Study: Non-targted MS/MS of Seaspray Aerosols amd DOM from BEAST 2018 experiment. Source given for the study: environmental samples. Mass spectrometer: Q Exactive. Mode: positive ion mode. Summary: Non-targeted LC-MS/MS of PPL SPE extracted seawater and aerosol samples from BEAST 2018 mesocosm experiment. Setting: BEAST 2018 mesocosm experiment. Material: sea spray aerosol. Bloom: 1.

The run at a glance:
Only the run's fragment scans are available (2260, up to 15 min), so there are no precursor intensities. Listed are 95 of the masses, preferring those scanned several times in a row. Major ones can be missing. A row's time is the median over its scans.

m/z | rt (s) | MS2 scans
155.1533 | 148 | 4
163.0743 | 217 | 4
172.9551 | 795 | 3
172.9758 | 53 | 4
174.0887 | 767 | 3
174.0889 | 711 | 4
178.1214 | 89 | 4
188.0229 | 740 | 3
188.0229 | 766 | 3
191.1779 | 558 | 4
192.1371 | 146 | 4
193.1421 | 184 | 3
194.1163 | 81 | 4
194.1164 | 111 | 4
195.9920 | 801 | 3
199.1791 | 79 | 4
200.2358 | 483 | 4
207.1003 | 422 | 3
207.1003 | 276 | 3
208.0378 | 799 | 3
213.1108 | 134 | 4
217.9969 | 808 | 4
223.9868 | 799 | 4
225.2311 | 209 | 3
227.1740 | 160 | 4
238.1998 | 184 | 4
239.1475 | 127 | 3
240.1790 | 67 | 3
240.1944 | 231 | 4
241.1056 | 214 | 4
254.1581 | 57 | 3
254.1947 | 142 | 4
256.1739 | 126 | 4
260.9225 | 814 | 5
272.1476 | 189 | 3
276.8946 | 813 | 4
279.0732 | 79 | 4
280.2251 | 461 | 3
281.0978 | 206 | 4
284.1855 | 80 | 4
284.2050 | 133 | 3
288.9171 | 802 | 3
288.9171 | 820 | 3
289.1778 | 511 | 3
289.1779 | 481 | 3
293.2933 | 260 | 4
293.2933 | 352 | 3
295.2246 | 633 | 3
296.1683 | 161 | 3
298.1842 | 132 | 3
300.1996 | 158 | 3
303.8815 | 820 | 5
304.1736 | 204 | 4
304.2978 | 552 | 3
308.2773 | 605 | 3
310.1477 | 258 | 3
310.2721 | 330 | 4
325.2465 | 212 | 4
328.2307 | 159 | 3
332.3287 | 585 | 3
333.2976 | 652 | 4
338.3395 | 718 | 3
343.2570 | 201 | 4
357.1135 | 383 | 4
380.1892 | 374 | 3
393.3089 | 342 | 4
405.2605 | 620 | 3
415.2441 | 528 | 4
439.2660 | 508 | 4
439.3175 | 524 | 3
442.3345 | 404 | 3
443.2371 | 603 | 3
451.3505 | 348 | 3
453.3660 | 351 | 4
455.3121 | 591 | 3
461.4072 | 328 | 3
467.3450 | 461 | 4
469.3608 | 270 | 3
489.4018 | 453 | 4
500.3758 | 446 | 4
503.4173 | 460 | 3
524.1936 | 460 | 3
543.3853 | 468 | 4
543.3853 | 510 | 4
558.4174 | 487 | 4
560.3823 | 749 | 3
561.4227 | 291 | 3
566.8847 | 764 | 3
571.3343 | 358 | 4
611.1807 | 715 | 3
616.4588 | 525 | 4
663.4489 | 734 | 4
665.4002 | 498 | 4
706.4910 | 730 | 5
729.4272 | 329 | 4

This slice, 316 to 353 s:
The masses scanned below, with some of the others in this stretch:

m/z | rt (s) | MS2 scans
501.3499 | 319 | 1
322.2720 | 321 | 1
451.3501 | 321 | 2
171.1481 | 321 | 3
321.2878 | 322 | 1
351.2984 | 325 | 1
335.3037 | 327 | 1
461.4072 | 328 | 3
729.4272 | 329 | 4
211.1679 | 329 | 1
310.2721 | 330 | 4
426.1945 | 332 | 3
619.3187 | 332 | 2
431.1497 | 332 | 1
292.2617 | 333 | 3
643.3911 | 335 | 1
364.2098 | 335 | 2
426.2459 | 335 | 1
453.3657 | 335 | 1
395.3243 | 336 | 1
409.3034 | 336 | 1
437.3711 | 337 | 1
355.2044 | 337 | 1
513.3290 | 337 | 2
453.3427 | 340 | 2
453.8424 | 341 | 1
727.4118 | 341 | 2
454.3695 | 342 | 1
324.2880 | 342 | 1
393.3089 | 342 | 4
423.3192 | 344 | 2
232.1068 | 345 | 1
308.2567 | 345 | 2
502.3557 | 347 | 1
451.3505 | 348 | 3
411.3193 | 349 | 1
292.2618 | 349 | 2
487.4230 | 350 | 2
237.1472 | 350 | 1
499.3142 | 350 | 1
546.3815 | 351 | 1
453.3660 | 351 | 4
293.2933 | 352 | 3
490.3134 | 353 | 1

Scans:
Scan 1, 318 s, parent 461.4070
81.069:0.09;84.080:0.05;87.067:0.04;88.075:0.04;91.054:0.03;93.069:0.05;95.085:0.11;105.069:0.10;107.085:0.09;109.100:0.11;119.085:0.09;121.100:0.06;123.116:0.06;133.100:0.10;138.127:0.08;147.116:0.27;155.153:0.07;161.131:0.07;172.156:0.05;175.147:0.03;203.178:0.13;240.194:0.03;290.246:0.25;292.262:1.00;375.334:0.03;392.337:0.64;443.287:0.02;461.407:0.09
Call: Tentative composition C29H53N2O2+. Confidence 0.79.
Peak formulas, by exact mass: 81.069: C6H9+; 84.080: C5H10N+; 93.069: C7H9+; 95.085: C7H11+; 105.069: C8H9+; 107.085: C8H11+; 109.100: C8H13+; 119.085: C9H11+; 121.100: C9H13+; 123.116: C9H15+; 133.100: C10H13+; 138.127: C9H16N+; 147.116: C11H15+; 155.153: C9H19N2+; 161.131: C12H17+; 203.178: C15H23+; 290.246: C19H32NO+; 292.262: C19H34NO+; 392.337: C24H44N2O2+•; 461.407: C29H53N2O2+ (precursor)

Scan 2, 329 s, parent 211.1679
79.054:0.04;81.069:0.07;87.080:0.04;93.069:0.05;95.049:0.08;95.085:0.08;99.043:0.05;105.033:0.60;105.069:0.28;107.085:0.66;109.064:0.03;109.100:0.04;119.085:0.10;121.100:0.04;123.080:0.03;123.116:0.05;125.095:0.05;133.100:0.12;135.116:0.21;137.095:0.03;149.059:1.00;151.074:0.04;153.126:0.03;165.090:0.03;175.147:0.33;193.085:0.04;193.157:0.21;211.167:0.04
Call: C13H23O2+; most likely C13H22O2 as [M+H]+. No structure assigned. Confidence 0.91.
Peak formulas, by exact mass: 81.069: C6H9+; 93.069: C7H9+; 95.049: C6H7O+; 95.085: C7H11+; 99.043: C5H7O2+; 105.069: C8H9+; 107.085: C8H11+; 123.116: C9H15+ loss of C4H8O2; 125.095: C8H13O+ loss of C5H10O; 133.100: C10H13+; 135.116: C10H15+ loss of C3H8O2; 175.147: C13H19+ loss of 2 H2O; 193.157: C13H21O+ loss of H2O; 211.167: C13H23O2+ (precursor)

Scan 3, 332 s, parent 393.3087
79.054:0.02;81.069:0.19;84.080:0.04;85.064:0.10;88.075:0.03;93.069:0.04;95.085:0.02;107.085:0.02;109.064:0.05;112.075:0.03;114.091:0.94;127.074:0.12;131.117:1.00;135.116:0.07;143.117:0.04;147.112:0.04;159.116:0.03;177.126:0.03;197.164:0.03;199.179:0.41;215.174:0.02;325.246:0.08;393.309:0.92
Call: C23H41N2O3+; most likely C23H40N2O3 as [M+H]+. No structure assigned. Confidence 0.78.
Peak formulas, by exact mass: 81.069: C6H9+; 85.064: C5H9O+; 109.064: C7H9O+; 114.091: C6H12NO+; 127.074: C7H11O2+; 131.117: C6H15N2O+; 135.116: C10H15+; 143.117: C7H15N2O+; 147.112: C6H15N2O2+; 199.179: C11H23N2O+; 325.246: C18H33N2O3+ loss of C5H8; 393.309: C23H41N2O3+ (precursor)

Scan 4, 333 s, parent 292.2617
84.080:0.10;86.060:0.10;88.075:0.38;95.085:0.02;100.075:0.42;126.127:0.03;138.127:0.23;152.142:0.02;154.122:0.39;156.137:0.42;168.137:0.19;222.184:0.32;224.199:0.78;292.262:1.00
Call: Composition C19H34NO+; not identified further. Confidence 0.97.
Peak formulas, by exact mass: 84.080: C5H10N+; 86.060: C4H8NO+; 88.075: C4H10NO+; 100.075: C5H10NO+; 126.127: C8H16N+; 138.127: C9H16N+; 154.122: C9H16NO+; 156.137: C9H18NO+; 168.137: C10H18NO+; 222.184: C14H24NO+ loss of C5H10; 224.199: C14H26NO+ loss of C5H8; 292.262: C19H34NO+ (precursor)

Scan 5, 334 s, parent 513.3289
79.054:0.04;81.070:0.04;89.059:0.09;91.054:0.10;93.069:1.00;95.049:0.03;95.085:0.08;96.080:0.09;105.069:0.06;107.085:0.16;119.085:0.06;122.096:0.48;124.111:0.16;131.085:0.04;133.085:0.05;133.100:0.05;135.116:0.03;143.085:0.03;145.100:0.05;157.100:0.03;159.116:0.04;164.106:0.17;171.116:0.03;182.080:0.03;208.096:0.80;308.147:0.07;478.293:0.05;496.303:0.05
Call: Tentative composition C30H45N2O5+. Confidence 0.82.
Peak formulas, by exact mass: 91.054: C7H7+; 93.069: C7H9+; 95.085: C7H11+; 96.080: C6H10N+; 105.069: C8H9+; 107.085: C8H11+; 119.085: C9H11+; 122.096: C8H12N+; 124.111: C8H14N+; 133.100: C10H13+; 145.100: C11H13+; 164.106: C10H14NO+; 208.096: C11H14NO3+; 308.147: C16H22NO5+; 478.293: C30H40NO4+ loss of H2O + NH3; 496.303: C30H42NO5+ loss of NH3

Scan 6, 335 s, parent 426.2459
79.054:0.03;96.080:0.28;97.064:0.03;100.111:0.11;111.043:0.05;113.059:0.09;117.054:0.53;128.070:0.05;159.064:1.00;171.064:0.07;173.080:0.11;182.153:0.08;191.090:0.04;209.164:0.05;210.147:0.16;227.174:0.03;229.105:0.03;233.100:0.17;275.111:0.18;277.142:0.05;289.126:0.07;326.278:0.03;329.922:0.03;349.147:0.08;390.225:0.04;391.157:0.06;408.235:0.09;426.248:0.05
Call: Tentative composition C22H36NO7+. Confidence 0.52.
Peak formulas, by exact mass: 96.080: C6H10N+; 100.111: C6H14N+; 111.043: C6H7O2+; 113.059: C6H9O2+; 117.054: C5H9O3+; 128.070: C6H10NO2+; 159.064: C7H11O4+; 171.064: C8H11O4+; 173.080: C8H13O4+; 182.153: C11H20NO+; 191.090: C8H15O5+; 210.147: C12H20NO2+; 233.100: C10H17O6+; 275.111: C12H19O7+; 277.142: C16H21O4+; 289.126: C13H21O7+; 408.235: C22H34NO6+ loss of H2O; 426.248: C22H36NO7+ (precursor)

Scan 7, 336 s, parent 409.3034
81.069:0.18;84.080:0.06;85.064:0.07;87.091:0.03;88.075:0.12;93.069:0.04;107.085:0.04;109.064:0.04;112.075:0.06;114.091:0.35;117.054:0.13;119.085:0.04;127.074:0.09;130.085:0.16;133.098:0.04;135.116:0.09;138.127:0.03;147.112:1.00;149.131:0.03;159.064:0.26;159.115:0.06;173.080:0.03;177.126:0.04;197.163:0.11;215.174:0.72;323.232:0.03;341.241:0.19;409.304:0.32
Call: C23H41N2O4+; most likely C23H40N2O4 as [M+H]+. No structure assigned. Confidence 0.85.
Peak formulas, by exact mass: 81.069: C6H9+; 84.080: C5H10N+; 85.064: C5H9O+; 88.075: C4H10NO+; 93.069: C7H9+; 107.085: C8H11+; 109.064: C7H9O+; 112.075: C6H10NO+; 114.091: C6H12NO+; 117.054: C5H9O3+; 127.074: C7H11O2+; 130.085: C6H12NO2+; 135.116: C10H15+; 147.112: C6H15N2O2+; 159.064: C7H11O4+; 159.115: C12H15+; 177.126: C12H17O+; 197.163: C11H21N2O+; 215.174: C11H23N2O2+; 341.241: C18H33N2O4+ loss of C5H8; 409.304: C23H41N2O4+ (precursor)

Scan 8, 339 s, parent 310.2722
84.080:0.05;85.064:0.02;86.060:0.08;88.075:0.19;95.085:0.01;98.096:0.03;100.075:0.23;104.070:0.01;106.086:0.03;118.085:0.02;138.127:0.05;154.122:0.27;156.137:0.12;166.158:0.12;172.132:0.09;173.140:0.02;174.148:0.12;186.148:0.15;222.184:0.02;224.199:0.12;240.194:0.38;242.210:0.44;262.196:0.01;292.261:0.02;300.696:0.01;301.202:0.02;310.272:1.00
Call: Composition C19H36NO2+; not identified further. Confidence 0.99.
Peak formulas, by exact mass: 84.080: C5H10N+; 86.060: C4H8NO+; 88.075: C4H10NO+; 98.096: C6H12N+; 100.075: C5H10NO+; 106.086: C4H12NO2+; 118.085: C5H12NO2+; 138.127: C9H16N+; 154.122: C9H16NO+; 156.137: C9H18NO+; 166.158: C11H20N+; 172.132: C9H18NO2+; 174.148: C9H20NO2+; 186.148: C10H20NO2+; 222.184: C14H24NO+ loss of C5H12O; 224.199: C14H26NO+ loss of C5H10O; 240.194: C14H26NO2+ loss of C5H10; 242.210: C14H28NO2+ loss of C5H8; 310.272: C19H36NO2+ (precursor)

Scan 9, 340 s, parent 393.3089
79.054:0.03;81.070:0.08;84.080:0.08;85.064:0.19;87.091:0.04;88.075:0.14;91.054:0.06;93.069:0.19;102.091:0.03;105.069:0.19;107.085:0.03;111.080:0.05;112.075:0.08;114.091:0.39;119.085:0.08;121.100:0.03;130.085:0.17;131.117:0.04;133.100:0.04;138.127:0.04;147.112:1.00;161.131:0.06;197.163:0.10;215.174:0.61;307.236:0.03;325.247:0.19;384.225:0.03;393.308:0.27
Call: C23H41N2O3+; most likely C23H40N2O3 as [M+H]+. No structure assigned. Confidence 0.90.
Peak formulas, by exact mass: 81.070: C6H9+; 84.080: C5H10N+; 85.064: C5H9O+; 88.075: C4H10NO+; 91.054: C7H7+; 93.069: C7H9+; 105.069: C8H9+; 111.080: C7H11O+; 112.075: C6H10NO+; 114.091: C6H12NO+; 119.085: C9H11+; 130.085: C6H12NO2+; 147.112: C6H15N2O2+; 161.131: C12H17+; 197.163: C11H21N2O+; 215.174: C11H23N2O2+; 325.247: C18H33N2O3+ loss of C5H8; 393.308: C23H41N2O3+ (precursor)

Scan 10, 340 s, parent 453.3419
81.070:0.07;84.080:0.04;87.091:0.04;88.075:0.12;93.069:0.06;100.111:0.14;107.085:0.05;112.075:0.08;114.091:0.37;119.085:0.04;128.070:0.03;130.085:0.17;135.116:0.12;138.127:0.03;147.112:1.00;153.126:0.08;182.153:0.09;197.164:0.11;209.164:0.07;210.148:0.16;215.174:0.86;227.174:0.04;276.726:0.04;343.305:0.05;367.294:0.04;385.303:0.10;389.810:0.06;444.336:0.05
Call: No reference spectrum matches. Candidate ion formulas, none certain: C24H45N4O4+, score 0.38. By mass alone: 153.126 C10H17O+, 147.112 C6H15N2O2+, 135.116 C10H15+, 130.085 C6H12NO2+, 114.091 C6H12NO+, 112.075 C6H10NO+, 107.085 C8H11+, 100.111 C6H14N+, 93.069 C7H9+, 88.075 C4H10NO+, 81.070 C6H9+.

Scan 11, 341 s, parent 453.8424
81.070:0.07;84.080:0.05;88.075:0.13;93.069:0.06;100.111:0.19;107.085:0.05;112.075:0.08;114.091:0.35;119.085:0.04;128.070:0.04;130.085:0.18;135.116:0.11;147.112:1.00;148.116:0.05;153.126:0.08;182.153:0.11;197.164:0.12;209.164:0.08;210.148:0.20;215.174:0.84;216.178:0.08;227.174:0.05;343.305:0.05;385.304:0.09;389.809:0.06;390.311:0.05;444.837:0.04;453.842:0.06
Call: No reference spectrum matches. No formula scored well. By mass alone: 153.126 C10H17O+, 147.112 C6H15N2O2+, 135.116 C10H15+, 130.085 C6H12NO2+, 114.091 C6H12NO+, 112.075 C6H10NO+, 107.085 C8H11+, 100.111 C6H14N+, 93.069 C7H9+, 88.075 C4H10NO+, 81.070 C6H9+.

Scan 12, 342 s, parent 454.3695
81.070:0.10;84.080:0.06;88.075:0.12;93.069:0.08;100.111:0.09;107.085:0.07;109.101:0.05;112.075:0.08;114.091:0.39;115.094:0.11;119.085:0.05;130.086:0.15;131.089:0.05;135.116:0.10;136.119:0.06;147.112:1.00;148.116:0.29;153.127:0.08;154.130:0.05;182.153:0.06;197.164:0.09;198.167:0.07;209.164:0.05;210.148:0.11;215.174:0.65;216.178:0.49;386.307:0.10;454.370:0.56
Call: C26H49N2O4+; most likely C26H48N2O4 as [M+H]+. No structure assigned. The selected precursor is its M+1 isotope peak. Confidence 0.75.

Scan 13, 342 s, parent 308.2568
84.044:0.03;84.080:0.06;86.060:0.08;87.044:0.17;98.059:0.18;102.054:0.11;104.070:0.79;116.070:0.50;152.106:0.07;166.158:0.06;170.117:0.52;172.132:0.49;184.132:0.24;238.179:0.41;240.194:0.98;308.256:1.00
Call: Composition C19H34NO2+; not identified further. Confidence 1.00.
Peak formulas, by exact mass: 84.080: C5H10N+; 86.060: C4H8NO+; 87.044: C4H7O2+; 98.059: C5H8NO+; 102.054: C4H8NO2+; 104.070: C4H10NO2+; 116.070: C5H10NO2+; 152.106: C9H14NO+; 166.158: C11H20N+; 170.117: C9H16NO2+; 172.132: C9H18NO2+; 184.132: C10H18NO2+; 238.179: C14H24NO2+ loss of C5H10; 240.194: C14H26NO2+ loss of C5H8; 308.256: C19H34NO2+ (precursor)

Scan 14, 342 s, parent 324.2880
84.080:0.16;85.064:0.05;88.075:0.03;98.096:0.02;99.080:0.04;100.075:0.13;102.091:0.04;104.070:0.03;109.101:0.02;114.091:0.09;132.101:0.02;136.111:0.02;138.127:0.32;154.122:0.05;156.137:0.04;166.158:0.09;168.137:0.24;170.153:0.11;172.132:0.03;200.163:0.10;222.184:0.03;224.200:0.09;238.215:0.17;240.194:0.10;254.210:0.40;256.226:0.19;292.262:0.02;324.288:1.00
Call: Tentative composition C20H38NO2+. Confidence 0.65.
Peak formulas, by exact mass: 84.080: C5H10N+; 85.064: C5H9O+; 88.075: C4H10NO+; 98.096: C6H12N+; 99.080: C6H11O+; 100.075: C5H10NO+; 102.091: C5H12NO+; 104.070: C4H10NO2+; 109.101: C8H13+; 114.091: C6H12NO+; 132.101: C6H14NO2+; 138.127: C9H16N+; 154.122: C9H16NO+; 156.137: C9H18NO+; 166.158: C11H20N+; 168.137: C10H18NO+; 170.153: C10H20NO+; 172.132: C9H18NO2+; 200.163: C11H22NO2+; 222.184: C14H24NO+; 224.200: C14H26NO+; 238.215: C15H28NO+ loss of C5H10O; 240.194: C14H26NO2+ loss of C6H12; 254.210: C15H28NO2+ loss of C5H10; 256.226: C15H30NO2+ loss of C5H8; 292.262: C19H34NO+ loss of CH4O; 324.288: C20H38NO2+ (precursor)

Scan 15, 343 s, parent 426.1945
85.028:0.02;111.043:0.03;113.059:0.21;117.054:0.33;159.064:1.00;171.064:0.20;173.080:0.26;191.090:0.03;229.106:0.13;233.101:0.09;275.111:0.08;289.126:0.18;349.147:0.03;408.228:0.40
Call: C17H32NO11+; most likely C17H28O11 as [M+NH4]+. No structure assigned. Confidence 0.97.
Peak formulas, by exact mass: 113.059: C6H9O2+; 117.054: C5H9O3+; 159.064: C7H11O4+; 171.064: C8H11O4+; 173.080: C8H13O4+; 229.106: C11H17O5+; 233.101: C10H17O6+; 275.111: C12H19O7+; 289.126: C13H21O7+

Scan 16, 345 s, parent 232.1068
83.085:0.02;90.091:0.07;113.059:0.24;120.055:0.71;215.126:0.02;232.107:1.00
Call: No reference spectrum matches. Candidate ion formulas, none certain: C12H14N3O2+, score 0.77. The first would be C12H13N3O2 as [M+H]+. Under C12H14N3O2+: assigned ions: 120.055 C6H6N3+, 113.059 C6H9O2+.

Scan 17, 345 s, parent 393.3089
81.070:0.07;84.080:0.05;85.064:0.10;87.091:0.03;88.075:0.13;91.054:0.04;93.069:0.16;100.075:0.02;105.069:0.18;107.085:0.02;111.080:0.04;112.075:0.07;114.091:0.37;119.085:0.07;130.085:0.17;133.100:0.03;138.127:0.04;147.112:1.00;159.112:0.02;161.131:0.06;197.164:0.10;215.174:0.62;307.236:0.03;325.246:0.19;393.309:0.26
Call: C23H41N2O3+; most likely C23H40N2O3 as [M+H]+. No structure assigned. Confidence 0.90.
Peak formulas, by exact mass: 81.070: C6H9+; 84.080: C5H10N+; 85.064: C5H9O+; 88.075: C4H10NO+; 93.069: C7H9+; 105.069: C8H9+; 111.080: C7H11O+; 112.075: C6H10NO+; 114.091: C6H12NO+; 119.085: C9H11+; 130.085: C6H12NO2+; 147.112: C6H15N2O2+; 161.131: C12H17+; 197.164: C11H21N2O+; 215.174: C11H23N2O2+; 325.246: C18H33N2O3+ loss of C5H8; 393.309: C23H41N2O3+ (precursor)

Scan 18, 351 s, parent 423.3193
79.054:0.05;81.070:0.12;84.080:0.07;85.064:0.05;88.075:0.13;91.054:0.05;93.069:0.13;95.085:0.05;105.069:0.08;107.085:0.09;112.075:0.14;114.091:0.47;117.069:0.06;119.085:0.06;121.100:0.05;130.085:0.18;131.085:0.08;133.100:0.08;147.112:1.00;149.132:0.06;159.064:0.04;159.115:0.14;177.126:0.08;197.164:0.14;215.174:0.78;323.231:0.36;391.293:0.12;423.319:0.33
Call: C24H43N2O4+; most likely C24H42N2O4 as [M+H]+. No structure assigned. Confidence 0.96.
Peak formulas, by exact mass: 79.054: C6H7+; 81.070: C6H9+; 84.080: C5H10N+; 85.064: C5H9O+; 88.075: C4H10NO+; 91.054: C7H7+; 93.069: C7H9+; 95.085: C7H11+; 105.069: C8H9+; 107.085: C8H11+; 112.075: C6H10NO+; 114.091: C6H12NO+; 117.069: C9H9+; 119.085: C9H11+; 121.100: C9H13+; 130.085: C6H12NO2+; 131.085: C10H11+; 133.100: C10H13+; 147.112: C6H15N2O2+; 149.132: C11H17+; 159.064: C7H11O4+; 159.115: C12H15+; 177.126: C12H17O+; 197.164: C11H21N2O+; 215.174: C11H23N2O2+; 323.231: C18H31N2O3+; 391.293: C23H39N2O3+ loss of CH4O; 423.319: C24H43N2O4+ (precursor)

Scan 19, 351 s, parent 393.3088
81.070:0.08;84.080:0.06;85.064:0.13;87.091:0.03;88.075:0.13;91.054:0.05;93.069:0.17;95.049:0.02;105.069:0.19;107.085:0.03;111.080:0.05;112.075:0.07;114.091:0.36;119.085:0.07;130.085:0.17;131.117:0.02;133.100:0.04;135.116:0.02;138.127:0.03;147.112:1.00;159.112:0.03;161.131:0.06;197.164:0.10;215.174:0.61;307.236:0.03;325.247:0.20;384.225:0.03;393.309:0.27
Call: C23H41N2O3+; most likely C23H40N2O3 as [M+H]+. No structure assigned. Confidence 0.90.
Peak formulas, by exact mass: 81.070: C6H9+; 84.080: C5H10N+; 85.064: C5H9O+; 88.075: C4H10NO+; 91.054: C7H7+; 93.069: C7H9+; 105.069: C8H9+; 111.080: C7H11O+; 112.075: C6H10NO+; 114.091: C6H12NO+; 119.085: C9H11+; 130.085: C6H12NO2+; 133.100: C10H13+; 147.112: C6H15N2O2+; 161.131: C12H17+; 197.164: C11H21N2O+; 215.174: C11H23N2O2+; 325.247: C18H33N2O3+ loss of C5H8; 393.309: C23H41N2O3+ (precursor)

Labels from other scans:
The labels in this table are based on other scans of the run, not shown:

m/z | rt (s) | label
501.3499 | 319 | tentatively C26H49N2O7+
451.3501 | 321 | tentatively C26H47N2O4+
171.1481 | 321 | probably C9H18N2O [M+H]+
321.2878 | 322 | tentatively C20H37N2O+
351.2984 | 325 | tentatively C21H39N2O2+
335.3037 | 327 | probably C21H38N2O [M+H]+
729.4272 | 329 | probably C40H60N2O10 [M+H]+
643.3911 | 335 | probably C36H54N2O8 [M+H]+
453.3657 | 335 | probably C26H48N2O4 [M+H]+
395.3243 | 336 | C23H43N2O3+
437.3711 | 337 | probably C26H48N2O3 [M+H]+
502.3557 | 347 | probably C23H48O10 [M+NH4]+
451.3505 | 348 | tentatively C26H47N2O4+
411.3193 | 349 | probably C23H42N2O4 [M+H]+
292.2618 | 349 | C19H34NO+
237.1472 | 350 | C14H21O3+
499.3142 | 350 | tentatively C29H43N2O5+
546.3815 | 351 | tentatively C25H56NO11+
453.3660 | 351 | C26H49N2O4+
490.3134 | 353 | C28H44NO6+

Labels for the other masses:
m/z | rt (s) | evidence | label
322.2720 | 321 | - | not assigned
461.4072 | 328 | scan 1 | tentatively C29H53N2O2+
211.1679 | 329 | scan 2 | probably C13H22O2 [M+H]+
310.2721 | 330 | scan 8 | C19H36NO2+
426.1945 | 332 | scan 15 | probably C17H28O11 [M+NH4]+
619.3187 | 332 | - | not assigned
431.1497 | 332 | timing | probably [M+Na]+ of the molecule that gives 426.1945 (C17H28O11)
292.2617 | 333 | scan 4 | C19H34NO+
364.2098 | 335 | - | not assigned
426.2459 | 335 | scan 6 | tentatively C22H36NO7+
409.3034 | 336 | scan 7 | probably C23H40N2O4 [M+H]+
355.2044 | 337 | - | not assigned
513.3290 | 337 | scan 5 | tentatively C30H45N2O5+
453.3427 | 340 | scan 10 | not assigned
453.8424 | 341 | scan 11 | not assigned
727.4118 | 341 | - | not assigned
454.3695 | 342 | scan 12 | perhaps an isotope peak of C26H49N2O4+
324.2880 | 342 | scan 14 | tentatively C20H38NO2+
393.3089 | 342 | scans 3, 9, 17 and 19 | probably C23H40N2O3 [M+H]+
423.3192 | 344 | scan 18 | probably C24H42N2O4 [M+H]+
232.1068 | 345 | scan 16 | not assigned
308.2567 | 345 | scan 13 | C19H34NO2+
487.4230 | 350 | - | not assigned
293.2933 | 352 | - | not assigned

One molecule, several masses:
- At 332 s, 2 masses probably come from one molecule, C17H28O11: 426.1945 [M+NH4]+ and 431.1497 [M+Na]+.